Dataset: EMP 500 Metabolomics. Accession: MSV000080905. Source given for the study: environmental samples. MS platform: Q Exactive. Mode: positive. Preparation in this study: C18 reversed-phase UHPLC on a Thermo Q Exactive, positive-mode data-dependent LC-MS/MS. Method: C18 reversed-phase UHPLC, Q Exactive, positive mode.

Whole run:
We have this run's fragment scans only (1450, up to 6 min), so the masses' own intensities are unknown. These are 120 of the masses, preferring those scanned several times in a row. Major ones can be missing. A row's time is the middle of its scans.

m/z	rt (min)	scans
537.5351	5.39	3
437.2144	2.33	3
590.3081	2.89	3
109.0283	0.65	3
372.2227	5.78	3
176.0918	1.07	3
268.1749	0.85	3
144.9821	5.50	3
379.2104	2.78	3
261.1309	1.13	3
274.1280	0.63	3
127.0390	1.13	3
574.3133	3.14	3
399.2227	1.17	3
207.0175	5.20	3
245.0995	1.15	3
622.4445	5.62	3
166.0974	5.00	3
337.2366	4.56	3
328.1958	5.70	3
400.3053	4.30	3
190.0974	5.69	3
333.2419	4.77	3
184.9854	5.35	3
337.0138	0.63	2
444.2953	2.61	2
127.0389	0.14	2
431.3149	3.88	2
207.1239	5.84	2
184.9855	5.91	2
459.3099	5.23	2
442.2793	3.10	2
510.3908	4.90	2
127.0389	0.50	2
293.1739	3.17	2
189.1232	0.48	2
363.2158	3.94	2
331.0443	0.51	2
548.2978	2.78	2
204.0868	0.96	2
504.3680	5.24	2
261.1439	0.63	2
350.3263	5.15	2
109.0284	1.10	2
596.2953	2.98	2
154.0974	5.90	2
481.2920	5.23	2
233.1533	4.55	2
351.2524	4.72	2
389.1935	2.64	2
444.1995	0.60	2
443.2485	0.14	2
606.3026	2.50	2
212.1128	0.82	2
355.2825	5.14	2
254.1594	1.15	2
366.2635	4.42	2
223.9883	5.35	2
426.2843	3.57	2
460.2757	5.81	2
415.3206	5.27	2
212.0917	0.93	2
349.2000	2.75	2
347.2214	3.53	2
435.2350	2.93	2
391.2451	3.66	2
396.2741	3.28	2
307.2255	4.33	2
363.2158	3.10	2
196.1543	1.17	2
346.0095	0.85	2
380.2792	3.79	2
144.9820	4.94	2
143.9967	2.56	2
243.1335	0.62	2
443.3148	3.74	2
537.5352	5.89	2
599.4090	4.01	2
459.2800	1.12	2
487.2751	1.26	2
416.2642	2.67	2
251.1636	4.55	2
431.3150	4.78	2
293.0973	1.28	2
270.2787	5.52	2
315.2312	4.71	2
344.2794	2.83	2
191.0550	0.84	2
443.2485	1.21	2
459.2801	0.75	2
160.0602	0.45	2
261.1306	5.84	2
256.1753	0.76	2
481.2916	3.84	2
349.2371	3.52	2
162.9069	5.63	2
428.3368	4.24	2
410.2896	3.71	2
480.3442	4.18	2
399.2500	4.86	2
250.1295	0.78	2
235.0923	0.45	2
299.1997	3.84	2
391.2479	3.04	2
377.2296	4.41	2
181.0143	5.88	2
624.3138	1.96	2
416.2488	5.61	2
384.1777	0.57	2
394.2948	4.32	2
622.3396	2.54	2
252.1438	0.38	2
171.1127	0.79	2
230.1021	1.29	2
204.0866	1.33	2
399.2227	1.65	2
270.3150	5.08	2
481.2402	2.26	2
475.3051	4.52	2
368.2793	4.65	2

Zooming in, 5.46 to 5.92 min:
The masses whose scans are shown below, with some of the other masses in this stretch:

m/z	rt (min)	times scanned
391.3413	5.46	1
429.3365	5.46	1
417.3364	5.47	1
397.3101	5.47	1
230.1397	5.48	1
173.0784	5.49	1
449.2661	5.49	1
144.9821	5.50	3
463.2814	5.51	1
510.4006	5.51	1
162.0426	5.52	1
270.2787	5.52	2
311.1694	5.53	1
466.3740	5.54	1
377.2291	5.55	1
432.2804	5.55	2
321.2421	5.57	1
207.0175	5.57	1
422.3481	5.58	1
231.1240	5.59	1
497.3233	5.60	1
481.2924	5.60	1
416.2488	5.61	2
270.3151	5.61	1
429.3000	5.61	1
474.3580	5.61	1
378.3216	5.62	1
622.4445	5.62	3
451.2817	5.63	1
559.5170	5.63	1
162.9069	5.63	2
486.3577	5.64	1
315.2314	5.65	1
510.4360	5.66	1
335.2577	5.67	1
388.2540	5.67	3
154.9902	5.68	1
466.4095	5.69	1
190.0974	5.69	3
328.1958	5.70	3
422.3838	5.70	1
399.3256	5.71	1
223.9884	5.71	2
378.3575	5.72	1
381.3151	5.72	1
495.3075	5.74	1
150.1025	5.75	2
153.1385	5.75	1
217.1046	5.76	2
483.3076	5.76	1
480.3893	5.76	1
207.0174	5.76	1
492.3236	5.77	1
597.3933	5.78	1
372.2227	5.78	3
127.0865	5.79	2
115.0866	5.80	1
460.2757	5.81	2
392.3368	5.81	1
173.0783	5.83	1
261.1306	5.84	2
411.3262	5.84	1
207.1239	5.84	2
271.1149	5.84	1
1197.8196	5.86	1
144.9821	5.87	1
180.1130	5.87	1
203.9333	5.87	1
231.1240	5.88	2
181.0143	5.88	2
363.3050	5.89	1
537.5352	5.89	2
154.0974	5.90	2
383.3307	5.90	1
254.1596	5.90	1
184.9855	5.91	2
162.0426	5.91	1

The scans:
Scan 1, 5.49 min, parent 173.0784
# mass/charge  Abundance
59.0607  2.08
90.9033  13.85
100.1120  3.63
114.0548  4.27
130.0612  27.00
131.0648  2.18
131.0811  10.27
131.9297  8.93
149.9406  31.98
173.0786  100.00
Best ion formula, uncertain: C6H14NaO4+. Another ion of the same compound would help confirm this.

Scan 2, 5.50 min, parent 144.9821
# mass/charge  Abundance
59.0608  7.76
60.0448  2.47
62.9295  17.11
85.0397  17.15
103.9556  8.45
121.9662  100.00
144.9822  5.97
Reads as inorganic or metal-containing ion. A better scan would help confirm this.

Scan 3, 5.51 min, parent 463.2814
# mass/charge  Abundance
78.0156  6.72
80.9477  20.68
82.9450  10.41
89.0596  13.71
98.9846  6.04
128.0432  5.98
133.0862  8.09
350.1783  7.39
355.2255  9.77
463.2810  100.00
Best ion formula, uncertain: C28H40NaO4+. Another ion of the same compound would help confirm this.

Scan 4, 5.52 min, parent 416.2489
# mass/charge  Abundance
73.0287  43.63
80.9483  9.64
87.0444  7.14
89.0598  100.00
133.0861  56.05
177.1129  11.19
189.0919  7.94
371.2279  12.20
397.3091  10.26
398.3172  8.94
Likely formula C17H34O10 ([M+NH4]+, ion C17H38NO10+).
Assigned peaks:
  73.0287: C3H5O2+
  87.0444: C4H7O2+
  89.0598: C4H9O2+
  133.0861: C6H13O3+
  177.1129: C8H17O4+
  189.0919: C12H13O2+
  371.2279: C16H35O9+ (CH3NO lost)
Candidates for C17H34O10 [M+NH4]+, with the chance of each:
  O=COCCOCCOCCOCCOCCOCCOCCOCCO (in silico) (21%)
  none of these (79%)

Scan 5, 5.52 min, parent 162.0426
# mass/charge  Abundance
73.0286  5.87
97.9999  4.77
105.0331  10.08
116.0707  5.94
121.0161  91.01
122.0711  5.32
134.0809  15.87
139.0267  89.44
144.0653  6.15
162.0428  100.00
Probably not a sample metabolite as such: calcium adduct ion, CaC2H10N4O2+.

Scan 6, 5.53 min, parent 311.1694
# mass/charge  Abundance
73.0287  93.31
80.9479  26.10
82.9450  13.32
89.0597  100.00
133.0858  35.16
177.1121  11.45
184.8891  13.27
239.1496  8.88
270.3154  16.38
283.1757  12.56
Likely formula C13H26O8 ([M+H]+, ion C13H27O8+).
Assigned peaks:
  73.0287: C3H5O2+
  89.0597: C4H9O2+
  133.0858: C6H13O3+ (C7H14O5 lost)
  177.1121: C8H17O4+ (C5H10O4 lost)
  239.1496: C10H23O6+ (C3H4O2 lost)
  283.1757: C12H27O7+ (CO lost)
Candidates for C13H26O8 [M+H]+, with the chance of each:
  O=COCCOCCOCCOCCOCCOCCO (51%)
  none of these (49%)

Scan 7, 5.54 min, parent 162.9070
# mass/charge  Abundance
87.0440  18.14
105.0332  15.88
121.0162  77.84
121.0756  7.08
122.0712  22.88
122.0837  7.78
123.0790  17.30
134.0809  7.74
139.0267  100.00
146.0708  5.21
No annotation.

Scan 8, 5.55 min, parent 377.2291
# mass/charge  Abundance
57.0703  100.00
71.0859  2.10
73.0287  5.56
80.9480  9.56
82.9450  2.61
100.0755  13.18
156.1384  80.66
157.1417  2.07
Formula candidates: C17H33N2O7+ 0.08. By mass alone: 156.1384 C9H18NO+, 100.0755 C5H10NO+, 73.0287 C3H5O2+, 57.0703 C4H9+.

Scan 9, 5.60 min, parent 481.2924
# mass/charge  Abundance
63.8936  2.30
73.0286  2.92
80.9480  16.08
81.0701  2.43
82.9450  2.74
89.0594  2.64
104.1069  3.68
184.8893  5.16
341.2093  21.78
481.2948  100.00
By mass alone: 104.1069 C5H14NO+, 89.0594 C4H9O2+, 81.0701 C6H9+, 73.0286 C3H5O2+. Commonly read as 104.1069 (choline), though other structures fit.

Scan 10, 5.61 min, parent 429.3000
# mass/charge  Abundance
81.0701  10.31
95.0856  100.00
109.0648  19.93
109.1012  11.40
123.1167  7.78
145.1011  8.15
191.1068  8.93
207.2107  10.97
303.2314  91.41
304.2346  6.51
[M+H]+ of C27H40O4; a weak lead is CC(C)CCCC(C)C1CCC2C(=CC(=O)OC3(C)CCC=CC3=O)C(=O)CCC21C or something close to it. Likely class: Prenol lipids.
Assigned peaks:
  81.0701: C6H9+
  95.0856: C7H11+
  109.0648: C7H9O+
  109.1012: C8H13+
  123.1167: C9H15+
  145.1011: C11H13+
  191.1068: C12H15O2+
  207.2107: C15H27+
  303.2314: C20H31O2+ (C7H10O2 lost)
Candidates, with the chance of each:
  CC(C)CCCC(C)C1CCC2C(=CC(=O)OC3(C)CCC=CC3=O)C(=O)CCC21C as [M+H]+ (40%)
  CC(C)CCCC(C)C1CCC2C(=CC(=O)OC3(C)CCC(O)CC3=O)C(=O)CCC21C as [M+H-H2O]+ (5%)
  none of these (55%)

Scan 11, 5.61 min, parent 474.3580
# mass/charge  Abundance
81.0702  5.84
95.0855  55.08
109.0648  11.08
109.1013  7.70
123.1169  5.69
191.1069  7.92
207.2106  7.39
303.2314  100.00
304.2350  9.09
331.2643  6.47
Best ion formula, uncertain: C29H48NO4+.
Assigned peaks:
  81.0702: C6H9+
  95.0855: C7H11+
  109.0648: C7H9O+
  109.1013: C8H13+
  123.1169: C9H15+
  191.1069: C12H15O2+
  207.2106: C15H27+
  303.2314: C20H31O2+ (C9H17NO2 lost)
  331.2643: C22H35O2+ (C7H13NO2 lost)

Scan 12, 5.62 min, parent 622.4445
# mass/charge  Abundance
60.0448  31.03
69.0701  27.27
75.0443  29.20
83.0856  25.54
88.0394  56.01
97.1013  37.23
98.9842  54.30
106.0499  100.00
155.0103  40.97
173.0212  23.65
Formula candidates: C32H65NO8P+ 0.68. The first would be C32H64NO8P as [M+H]+. Assuming C32H65NO8P+: assigned ions: 173.0212 C3H10O6P+, 155.0103 C3H8O5P+, 106.0499 C3H8NO3+, 98.9842 H4O4P+, 97.1013 C7H13+, 88.0394 C3H6NO2+, 83.0856 C6H11+, 75.0443 C3H7O2+, 69.0701 C5H9+, 60.0448 C2H6NO+.

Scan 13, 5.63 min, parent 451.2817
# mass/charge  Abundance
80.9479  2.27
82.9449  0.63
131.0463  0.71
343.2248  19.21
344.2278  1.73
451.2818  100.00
Elutes with scan 10, and together they fit one molecule, C27H40O4, as [M+H]+ there and [M+Na]+ here. The ion is then C27H40NaO4+.
Assigned peaks:
  343.2248: C20H32NaO3+ (C7H8O lost)
  451.2818: precursor

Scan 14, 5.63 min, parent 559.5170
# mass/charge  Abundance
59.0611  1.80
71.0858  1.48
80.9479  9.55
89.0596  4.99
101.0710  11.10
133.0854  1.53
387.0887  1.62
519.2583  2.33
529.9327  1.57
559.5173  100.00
[M+Na]+ of C34H68N2O2; a weak lead is N-[2-(hexadecanoylamino)ethyl]hexadecanamide, CCCCCCCCCCCCCCCC(=O)NCCNC(=O)CCCCCCCCCCCCCCC or something close to it. Likely class: Fatty Acyls. Another ion of the same compound would help confirm this.
Assigned peaks:
  59.0611: C2H7N2+
  71.0858: C5H11+
  101.0710: C4H9N2O+
  559.5173: precursor

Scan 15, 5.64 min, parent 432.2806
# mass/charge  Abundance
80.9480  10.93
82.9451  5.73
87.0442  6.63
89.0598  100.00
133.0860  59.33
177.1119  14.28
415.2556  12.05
Likely Nonaethylene glycol, OCCOCCOCCOCCOCCOCCOCCOCCOCCO (C18H38O10, [M+NH4]+). Likely class: Organooxygen compounds.
Assigned peaks:
  87.0442: C4H7O2+
  89.0598: C4H9O2+ (piece *CCOCCO)
  133.0860: C6H13O3+ (piece *CCOCCOCCO)
  177.1119: C8H17O4+ (piece *CCOCCOCCOCCO)
  415.2556: C18H39O10+ (NH3 lost)
Candidates for C18H38O10 [M+NH4]+, with the chance of each:
  Nonaethylene glycol, OCCOCCOCCOCCOCCOCCOCCOCCOCCO (87%)
  none of these (13%)

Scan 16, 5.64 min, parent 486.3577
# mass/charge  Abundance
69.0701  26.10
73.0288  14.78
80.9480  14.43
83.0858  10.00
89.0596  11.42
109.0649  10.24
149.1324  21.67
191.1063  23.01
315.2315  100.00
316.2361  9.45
Formula candidates: C30H48NO4+ 0.75. Assuming C30H48NO4+: fragment formulas: 315.2315 C21H31O2+, 191.1063 C12H15O2+, 149.1324 C11H17+, 109.0649 C7H9O+, 83.0858 C6H11+, 73.0288 C3H5O2+, 69.0701 C5H9+.

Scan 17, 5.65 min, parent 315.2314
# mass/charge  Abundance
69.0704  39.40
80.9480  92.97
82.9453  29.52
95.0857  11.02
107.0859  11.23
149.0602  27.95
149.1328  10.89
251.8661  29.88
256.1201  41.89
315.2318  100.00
Best ion formula, uncertain: C21H31O2+.

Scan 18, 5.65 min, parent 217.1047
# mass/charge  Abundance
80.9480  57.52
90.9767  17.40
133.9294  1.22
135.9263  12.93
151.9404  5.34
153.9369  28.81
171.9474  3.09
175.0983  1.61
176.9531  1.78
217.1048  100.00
Reads as inorganic or metal-containing ion.

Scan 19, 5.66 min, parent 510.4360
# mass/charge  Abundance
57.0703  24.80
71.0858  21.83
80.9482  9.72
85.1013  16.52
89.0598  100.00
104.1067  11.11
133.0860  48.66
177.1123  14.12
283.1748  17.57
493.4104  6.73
[M+NH4]+ of C27H56O7; a weak lead is CCCCCCCCCCCCCCCOCCOCCOCCOCCOCCOCCO or something close to it. Likely class: Organooxygen compounds.
Assigned peaks:
  57.0703: C4H9+
  71.0858: C5H11+
  85.1013: C6H13+
  283.1748: C12H27O7+
  493.4104: C27H57O7+ (NH3 lost)

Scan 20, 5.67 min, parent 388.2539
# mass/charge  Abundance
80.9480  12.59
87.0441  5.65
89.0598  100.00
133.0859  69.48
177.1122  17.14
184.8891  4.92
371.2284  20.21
Likely Octaethylene glycol, OCCOCCOCCOCCOCCOCCOCCOCCO (C16H34O9, [M+NH4]+). Likely class: Organooxygen compounds.
Assigned peaks:
  87.0441: C4H7O2+
  89.0598: C4H9O2+ (piece *CCOCCO)
  133.0859: C6H13O3+ (piece *CCOCCOCCO)
  177.1122: C8H17O4+ (piece *CCOCCOCCOCCO)
  371.2284: C16H35O9+ (NH3 lost)
Candidates for C16H34O9 [M+NH4]+, with the chance of each:
  Octaethylene glycol, OCCOCCOCCOCCOCCOCCOCCOCCO (90%)
  none of these (10%)

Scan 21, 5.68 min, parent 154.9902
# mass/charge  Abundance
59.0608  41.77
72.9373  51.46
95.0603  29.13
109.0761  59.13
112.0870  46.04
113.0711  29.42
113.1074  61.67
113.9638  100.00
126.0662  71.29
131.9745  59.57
Probably not a sample metabolite as such: iron adduct ion, FeC4H7N2O+.

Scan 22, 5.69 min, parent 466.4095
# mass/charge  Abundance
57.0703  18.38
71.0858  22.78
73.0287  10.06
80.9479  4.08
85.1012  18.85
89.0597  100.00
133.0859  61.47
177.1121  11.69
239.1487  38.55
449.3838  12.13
[M+NH4]+ of C25H52O6; a weak lead is CCCCCCCCCCCCCCCOCCOCCOCCOCCOCCO or something close to it. Likely class: Organooxygen compounds.
Assigned peaks:
  57.0703: C4H9+
  71.0858: C5H11+
  73.0287: C3H5O2+
  85.1012: C6H13+
  239.1487: C10H23O6+
  449.3838: C25H53O6+ (NH3 lost)

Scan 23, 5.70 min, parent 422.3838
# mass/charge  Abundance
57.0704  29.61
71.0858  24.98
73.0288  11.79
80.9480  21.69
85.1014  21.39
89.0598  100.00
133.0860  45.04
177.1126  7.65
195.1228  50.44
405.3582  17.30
[M+NH4]+ of C23H48O5; a weak lead is 2-[2-[2-(2-pentadecoxyethoxy)ethoxy]ethoxy]ethanol, CCCCCCCCCCCCCCCOCCOCCOCCOCCO or something close to it. Likely class: Organooxygen compounds.
Assigned peaks:
  57.0704: C4H9+
  71.0858: C5H11+
  73.0288: C3H5O2+
  85.1014: C6H13+
  195.1228: C8H19O5+
  405.3582: C23H49O5+ (NH3 lost)

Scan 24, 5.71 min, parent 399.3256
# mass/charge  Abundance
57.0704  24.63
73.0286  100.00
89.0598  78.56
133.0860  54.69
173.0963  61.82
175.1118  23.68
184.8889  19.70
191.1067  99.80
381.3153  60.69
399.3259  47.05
Likely formula C27H42O2 ([M+H]+, ion C27H43O2+). Likely class: Steroids and steroid derivatives.
Assigned peaks:
  57.0704: C4H9+
  73.0286: C3H5O2+
  173.0963: C12H13O+
  175.1118: C12H15O+
  191.1067: C12H15O2+
  381.3153: C27H41O+ (H2O lost)
  399.3259: precursor
Candidates for C27H42O2 [M+H]+, with the chance of each:
  CC(C)CCCC(C)C1CCC2C3=C(CCC21C)C1(C)CCC(O)CC1=CC3=O (15%)
  CC1=C(C=CC2=CCCC3(C)C2CCC3C(C)CCCC(C)C)CC(O)CC1=O (4%)
  none of these (81%)

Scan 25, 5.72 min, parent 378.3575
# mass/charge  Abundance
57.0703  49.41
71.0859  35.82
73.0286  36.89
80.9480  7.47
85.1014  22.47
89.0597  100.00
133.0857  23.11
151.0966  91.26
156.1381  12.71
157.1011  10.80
[M+NH4]+ of C21H44O4; a weak lead is 2-[2-(2-pentadecoxyethoxy)ethoxy]ethanol, CCCCCCCCCCCCCCCOCCOCCOCCO or something close to it. Likely class: Organooxygen compounds.
Assigned peaks:
  57.0703: C4H9+
  71.0859: C5H11+
  73.0286: C3H5O2+
  85.1014: C6H13+
  151.0966: C6H15O4+
  156.1381: C9H18NO+

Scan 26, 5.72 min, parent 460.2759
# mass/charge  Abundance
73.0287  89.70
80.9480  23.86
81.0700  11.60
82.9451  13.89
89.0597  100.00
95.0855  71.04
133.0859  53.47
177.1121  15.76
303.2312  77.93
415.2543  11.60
Likely formula C19H38O11 ([M+NH4]+, ion C19H42NO11+). Likely class: Carboxylic acids and derivatives. A better scan would help confirm this.
Assigned peaks:
  73.0287: C3H5O2+
  81.0700: C6H9+
  89.0597: C4H9O2+
  95.0855: C7H11+
  133.0859: C6H13O3+
  177.1121: C8H17O4+
  415.2543: C18H39O10+ (CH3NO lost)
Candidates for C19H38O11 [M+NH4]+, with the chance of each:
  O=COCCOCCOCCOCCOCCOCCOCCOCCOCCO (in silico) (17%)
  none of these (83%)

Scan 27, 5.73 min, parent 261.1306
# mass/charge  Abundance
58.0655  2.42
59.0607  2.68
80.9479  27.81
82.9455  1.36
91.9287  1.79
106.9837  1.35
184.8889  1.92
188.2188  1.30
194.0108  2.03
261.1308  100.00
Composition C10H22NaO6+; not identified further. Another ion of the same compound would help confirm this.

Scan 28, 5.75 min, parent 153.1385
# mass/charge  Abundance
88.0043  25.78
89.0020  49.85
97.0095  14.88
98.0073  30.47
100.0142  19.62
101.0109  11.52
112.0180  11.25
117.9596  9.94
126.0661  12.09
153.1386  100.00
Best ion formula, uncertain: C9H17N2+. Another ion of the same compound would help confirm this. Some main peaks are unassigned, so the spectrum may be mixed.

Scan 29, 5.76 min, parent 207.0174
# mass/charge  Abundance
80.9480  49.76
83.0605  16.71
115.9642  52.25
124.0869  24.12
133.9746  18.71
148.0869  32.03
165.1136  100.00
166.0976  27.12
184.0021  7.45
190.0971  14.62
By mass alone: 83.0605 C4H7N2+.

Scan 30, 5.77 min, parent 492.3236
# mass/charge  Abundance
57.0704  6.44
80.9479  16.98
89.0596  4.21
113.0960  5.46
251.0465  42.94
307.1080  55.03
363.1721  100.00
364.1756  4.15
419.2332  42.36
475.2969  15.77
[M+NH4]+ of C28H43O4P; best candidate, uncertain: bis(2,4-ditert-butylphenyl) hydrogen phosphate, CC(C)(C)c1ccc(OP(=O)(O)Oc2ccc(C(C)(C)C)cc2C(C)(C)C)c(C(C)(C)C)c1. Likely class: Organic phosphoric acids and derivatives.
Assigned peaks:
  57.0704: C4H9+
  113.0960: C7H13O+
  251.0465: C12H12O4P+
  307.1080: C16H20O4P+ (C12H27N lost)
  363.1721: C20H28O4P+ (C8H19N lost)
  419.2332: C24H36O4P+ (C4H11N lost)
  475.2969: C28H44O4P+ (NH3 lost)
Candidates for C28H43O4P [M+NH4]+, with the chance of each:
  bis(2,4-ditert-butylphenyl) hydrogen phosphate, CC(C)(C)c1ccc(OP(=O)(O)Oc2ccc(C(C)(C)C)cc2C(C)(C)C)c(C(C)(C)C)c1 (63%)
  bis(2,6-ditert-butylphenyl) hydrogen phosphate, CC(C)(C)c1cccc(C(C)(C)C)c1OP(=O)(O)Oc1c(C(C)(C)C)cccc1C(C)(C)C (4%)
  bis(3,5-ditert-butylphenyl) hydrogen phosphate, CC(C)(C)c1cc(OP(=O)(O)Oc2cc(C(C)(C)C)cc(C(C)(C)C)c2)cc(C(C)(C)C)c1 (3%)
  none of these (30%)

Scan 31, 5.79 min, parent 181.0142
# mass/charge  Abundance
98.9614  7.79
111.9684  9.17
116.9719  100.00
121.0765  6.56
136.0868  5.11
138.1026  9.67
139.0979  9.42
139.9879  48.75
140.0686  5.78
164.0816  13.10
Probably not a sample metabolite as such: nickel adduct ion, NiC6H9N3+.

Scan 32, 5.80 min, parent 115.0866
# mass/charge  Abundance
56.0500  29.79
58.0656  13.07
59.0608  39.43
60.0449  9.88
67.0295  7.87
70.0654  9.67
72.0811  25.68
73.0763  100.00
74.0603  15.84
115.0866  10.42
Likely formula C5H10N2O ([M+H]+, ion C5H11N2O+).
Assigned peaks:
  56.0500: C3H6N+ (C2H5NO lost)
  58.0656: C3H8N+ (C2H3NO lost)
  59.0608: C2H7N2+ (C3H4O lost)
  60.0449: C2H6NO+ (C3H5N lost)
  67.0295: C3H3N2+
  70.0654: C4H8N+ (CH3NO lost)
  72.0811: C4H10N+ (HNCO lost)
  73.0763: C3H9N2+ (C2H2O lost)
  74.0603: C3H8NO+ (C2H3N lost)
  115.0866: precursor
Candidates for C5H10N2O [M+H]+, with the chance of each:
  N-(1-aminopropylidene)acetamide, CCC(N)=NC(C)=O (12%)
  N-ethanimidoyl-N-methylacetamide, CC(=N)N(C)C(C)=O (5%)
  none of these (83%)

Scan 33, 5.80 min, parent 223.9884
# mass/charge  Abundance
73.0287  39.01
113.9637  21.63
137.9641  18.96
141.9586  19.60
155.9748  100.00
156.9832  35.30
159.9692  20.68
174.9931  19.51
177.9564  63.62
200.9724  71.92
Reads as inorganic or metal-containing ion.

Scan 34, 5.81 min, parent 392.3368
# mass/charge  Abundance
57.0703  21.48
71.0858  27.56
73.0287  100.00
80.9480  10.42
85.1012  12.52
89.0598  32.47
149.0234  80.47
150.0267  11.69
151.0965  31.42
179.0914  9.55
Likely formula C21H42O5 ([M+NH4]+, ion C21H46NO5+).
Assigned peaks:
  57.0703: C4H9+
  71.0858: C5H11+
  73.0287: C3H5O2+
  85.1012: C6H13+
  151.0965: C6H15O4+
  179.0914: C7H15O5+
Candidates for C21H42O5 [M+NH4]+, with the chance of each:
  CCCCCCCCCCCCCCOCCOCCOCCOC=O (in silico) (19%)
  none of these (81%)

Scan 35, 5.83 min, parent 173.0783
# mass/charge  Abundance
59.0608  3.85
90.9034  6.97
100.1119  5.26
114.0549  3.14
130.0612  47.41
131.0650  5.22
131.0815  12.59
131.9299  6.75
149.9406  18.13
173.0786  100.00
Best ion formula, uncertain: C6H14NaO4+. Another ion of the same compound would help confirm this.

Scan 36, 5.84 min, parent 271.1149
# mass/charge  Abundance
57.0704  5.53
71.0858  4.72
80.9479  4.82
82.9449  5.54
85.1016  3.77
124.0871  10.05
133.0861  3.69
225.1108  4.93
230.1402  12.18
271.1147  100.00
Losses from the precursor: CH2O2 to 225.1108. By mass alone: 133.0861 C6H13O3+, 85.1016 C6H13+, 71.0858 C5H11+, 57.0704 C4H9+. Commonly read as 133.0861 (polyethylene glycol unit), though other structures fit.

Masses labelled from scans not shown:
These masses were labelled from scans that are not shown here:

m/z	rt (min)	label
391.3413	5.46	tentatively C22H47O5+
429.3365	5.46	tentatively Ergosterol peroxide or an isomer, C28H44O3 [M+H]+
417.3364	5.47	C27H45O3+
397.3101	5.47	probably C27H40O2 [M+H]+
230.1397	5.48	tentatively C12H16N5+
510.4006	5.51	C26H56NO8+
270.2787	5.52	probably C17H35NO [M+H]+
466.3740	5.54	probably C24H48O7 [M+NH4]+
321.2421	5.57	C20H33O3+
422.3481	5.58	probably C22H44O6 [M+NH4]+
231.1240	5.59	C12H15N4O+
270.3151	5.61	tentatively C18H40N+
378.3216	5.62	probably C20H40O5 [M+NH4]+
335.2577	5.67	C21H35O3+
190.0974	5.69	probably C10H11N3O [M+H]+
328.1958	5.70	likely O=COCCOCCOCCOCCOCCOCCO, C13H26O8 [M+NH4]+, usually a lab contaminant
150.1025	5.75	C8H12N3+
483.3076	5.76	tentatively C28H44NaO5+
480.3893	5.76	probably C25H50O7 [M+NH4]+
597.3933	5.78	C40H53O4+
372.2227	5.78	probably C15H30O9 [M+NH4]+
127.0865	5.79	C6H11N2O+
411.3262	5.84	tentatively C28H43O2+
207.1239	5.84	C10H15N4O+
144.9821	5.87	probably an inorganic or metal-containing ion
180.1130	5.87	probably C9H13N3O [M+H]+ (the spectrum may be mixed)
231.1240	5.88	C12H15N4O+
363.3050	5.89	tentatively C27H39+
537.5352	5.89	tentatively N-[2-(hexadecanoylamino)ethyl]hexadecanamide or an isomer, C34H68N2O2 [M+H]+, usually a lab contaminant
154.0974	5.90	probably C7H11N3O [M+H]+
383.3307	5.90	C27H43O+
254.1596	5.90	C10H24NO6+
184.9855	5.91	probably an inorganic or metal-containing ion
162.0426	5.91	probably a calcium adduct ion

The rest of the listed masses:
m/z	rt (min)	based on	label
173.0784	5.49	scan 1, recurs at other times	tentatively C6H14NaO4+ (perhaps background, or a peak's tail)
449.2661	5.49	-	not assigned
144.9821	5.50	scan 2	probably an inorganic or metal-containing ion
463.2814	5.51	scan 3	tentatively C28H40NaO4+
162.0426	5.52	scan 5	probably a calcium adduct ion
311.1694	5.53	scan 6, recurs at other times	probably C13H26O8 [M+H]+ (perhaps background, or a peak's tail)
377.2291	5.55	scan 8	not assigned
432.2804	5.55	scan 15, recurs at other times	likely Nonaethylene glycol, C18H38O10 [M+NH4]+, usually a lab contaminant (perhaps background, or a peak's tail)
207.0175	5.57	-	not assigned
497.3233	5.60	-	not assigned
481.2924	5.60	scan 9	not assigned
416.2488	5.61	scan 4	probably C17H34O10 [M+NH4]+
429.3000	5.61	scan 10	tentatively CC(C)CCCC(C)C1CCC2C(=CC(=O)OC3(C)CCC=CC3=O)C(=O)CCC21C or an isomer, C27H40O4 [M+H]+
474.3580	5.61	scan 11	tentatively C29H48NO4+
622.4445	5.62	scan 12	not assigned
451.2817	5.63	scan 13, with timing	probably [M+Na]+ of the molecule that gives 429.3000 (C27H40O4)
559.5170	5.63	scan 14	tentatively N-[2-(hexadecanoylamino)ethyl]hexadecanamide or an isomer, C34H68N2O2 [M+Na]+, usually a lab contaminant
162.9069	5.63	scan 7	not assigned
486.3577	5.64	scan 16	not assigned
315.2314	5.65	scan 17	tentatively C21H31O2+
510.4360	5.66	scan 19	tentatively CCCCCCCCCCCCCCCOCCOCCOCCOCCOCCOCCO or an isomer, C27H56O7 [M+NH4]+, usually a lab contaminant
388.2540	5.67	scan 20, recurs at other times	likely Octaethylene glycol, C16H34O9 [M+NH4]+, usually a lab contaminant (perhaps background, or a peak's tail)
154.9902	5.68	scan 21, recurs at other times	probably an iron adduct ion (perhaps background, or a peak's tail)
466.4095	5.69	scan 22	tentatively CCCCCCCCCCCCCCCOCCOCCOCCOCCOCCO or an isomer, C25H52O6 [M+NH4]+, usually a lab contaminant
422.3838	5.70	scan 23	tentatively 2-[2-[2-(2-pentadecoxyethoxy)ethoxy]ethoxy]ethanol or an isomer, C23H48O5 [M+NH4]+, usually a lab contaminant
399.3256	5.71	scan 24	probably C27H42O2 [M+H]+
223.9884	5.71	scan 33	probably an inorganic or metal-containing ion
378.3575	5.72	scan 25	tentatively 2-[2-(2-pentadecoxyethoxy)ethoxy]ethanol or an isomer, C21H44O4 [M+NH4]+, usually a lab contaminant
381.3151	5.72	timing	probably [M+H-H2O]+ of the molecule that gives 399.3256 (C27H42O2)
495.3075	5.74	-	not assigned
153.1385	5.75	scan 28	tentatively C9H17N2+ (the spectrum may be mixed)
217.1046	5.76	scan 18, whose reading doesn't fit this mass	not assigned
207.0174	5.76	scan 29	not assigned
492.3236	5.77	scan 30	tentatively bis(2,4-ditert-butylphenyl) hydrogen phosphate, C28H43O4P [M+NH4]+, usually a lab contaminant
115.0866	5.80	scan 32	probably C5H10N2O [M+H]+
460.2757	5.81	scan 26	probably C19H38O11 [M+NH4]+
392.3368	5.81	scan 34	probably C21H42O5 [M+NH4]+
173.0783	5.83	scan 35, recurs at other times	tentatively C6H14NaO4+ (perhaps background, or a peak's tail)
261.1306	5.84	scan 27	probably C10H22NaO6+
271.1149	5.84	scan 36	not assigned
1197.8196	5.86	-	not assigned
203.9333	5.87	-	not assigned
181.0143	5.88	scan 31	probably a nickel adduct ion

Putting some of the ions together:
- At 5.61 min, 2 masses probably come from one molecule, tentatively CC(C)CCCC(C)C1CCC2C(=CC(=O)OC3(C)CCC=CC3=O)C(=O)CCC21C or an isomer (C27H40O4): 429.3000 [M+H]+ and 451.2817 [M+Na]+.
- At 5.71 min, 2 masses probably come from one molecule, C27H42O2: 399.3256 [M+H]+ and 381.3151 [M+H-H2O]+.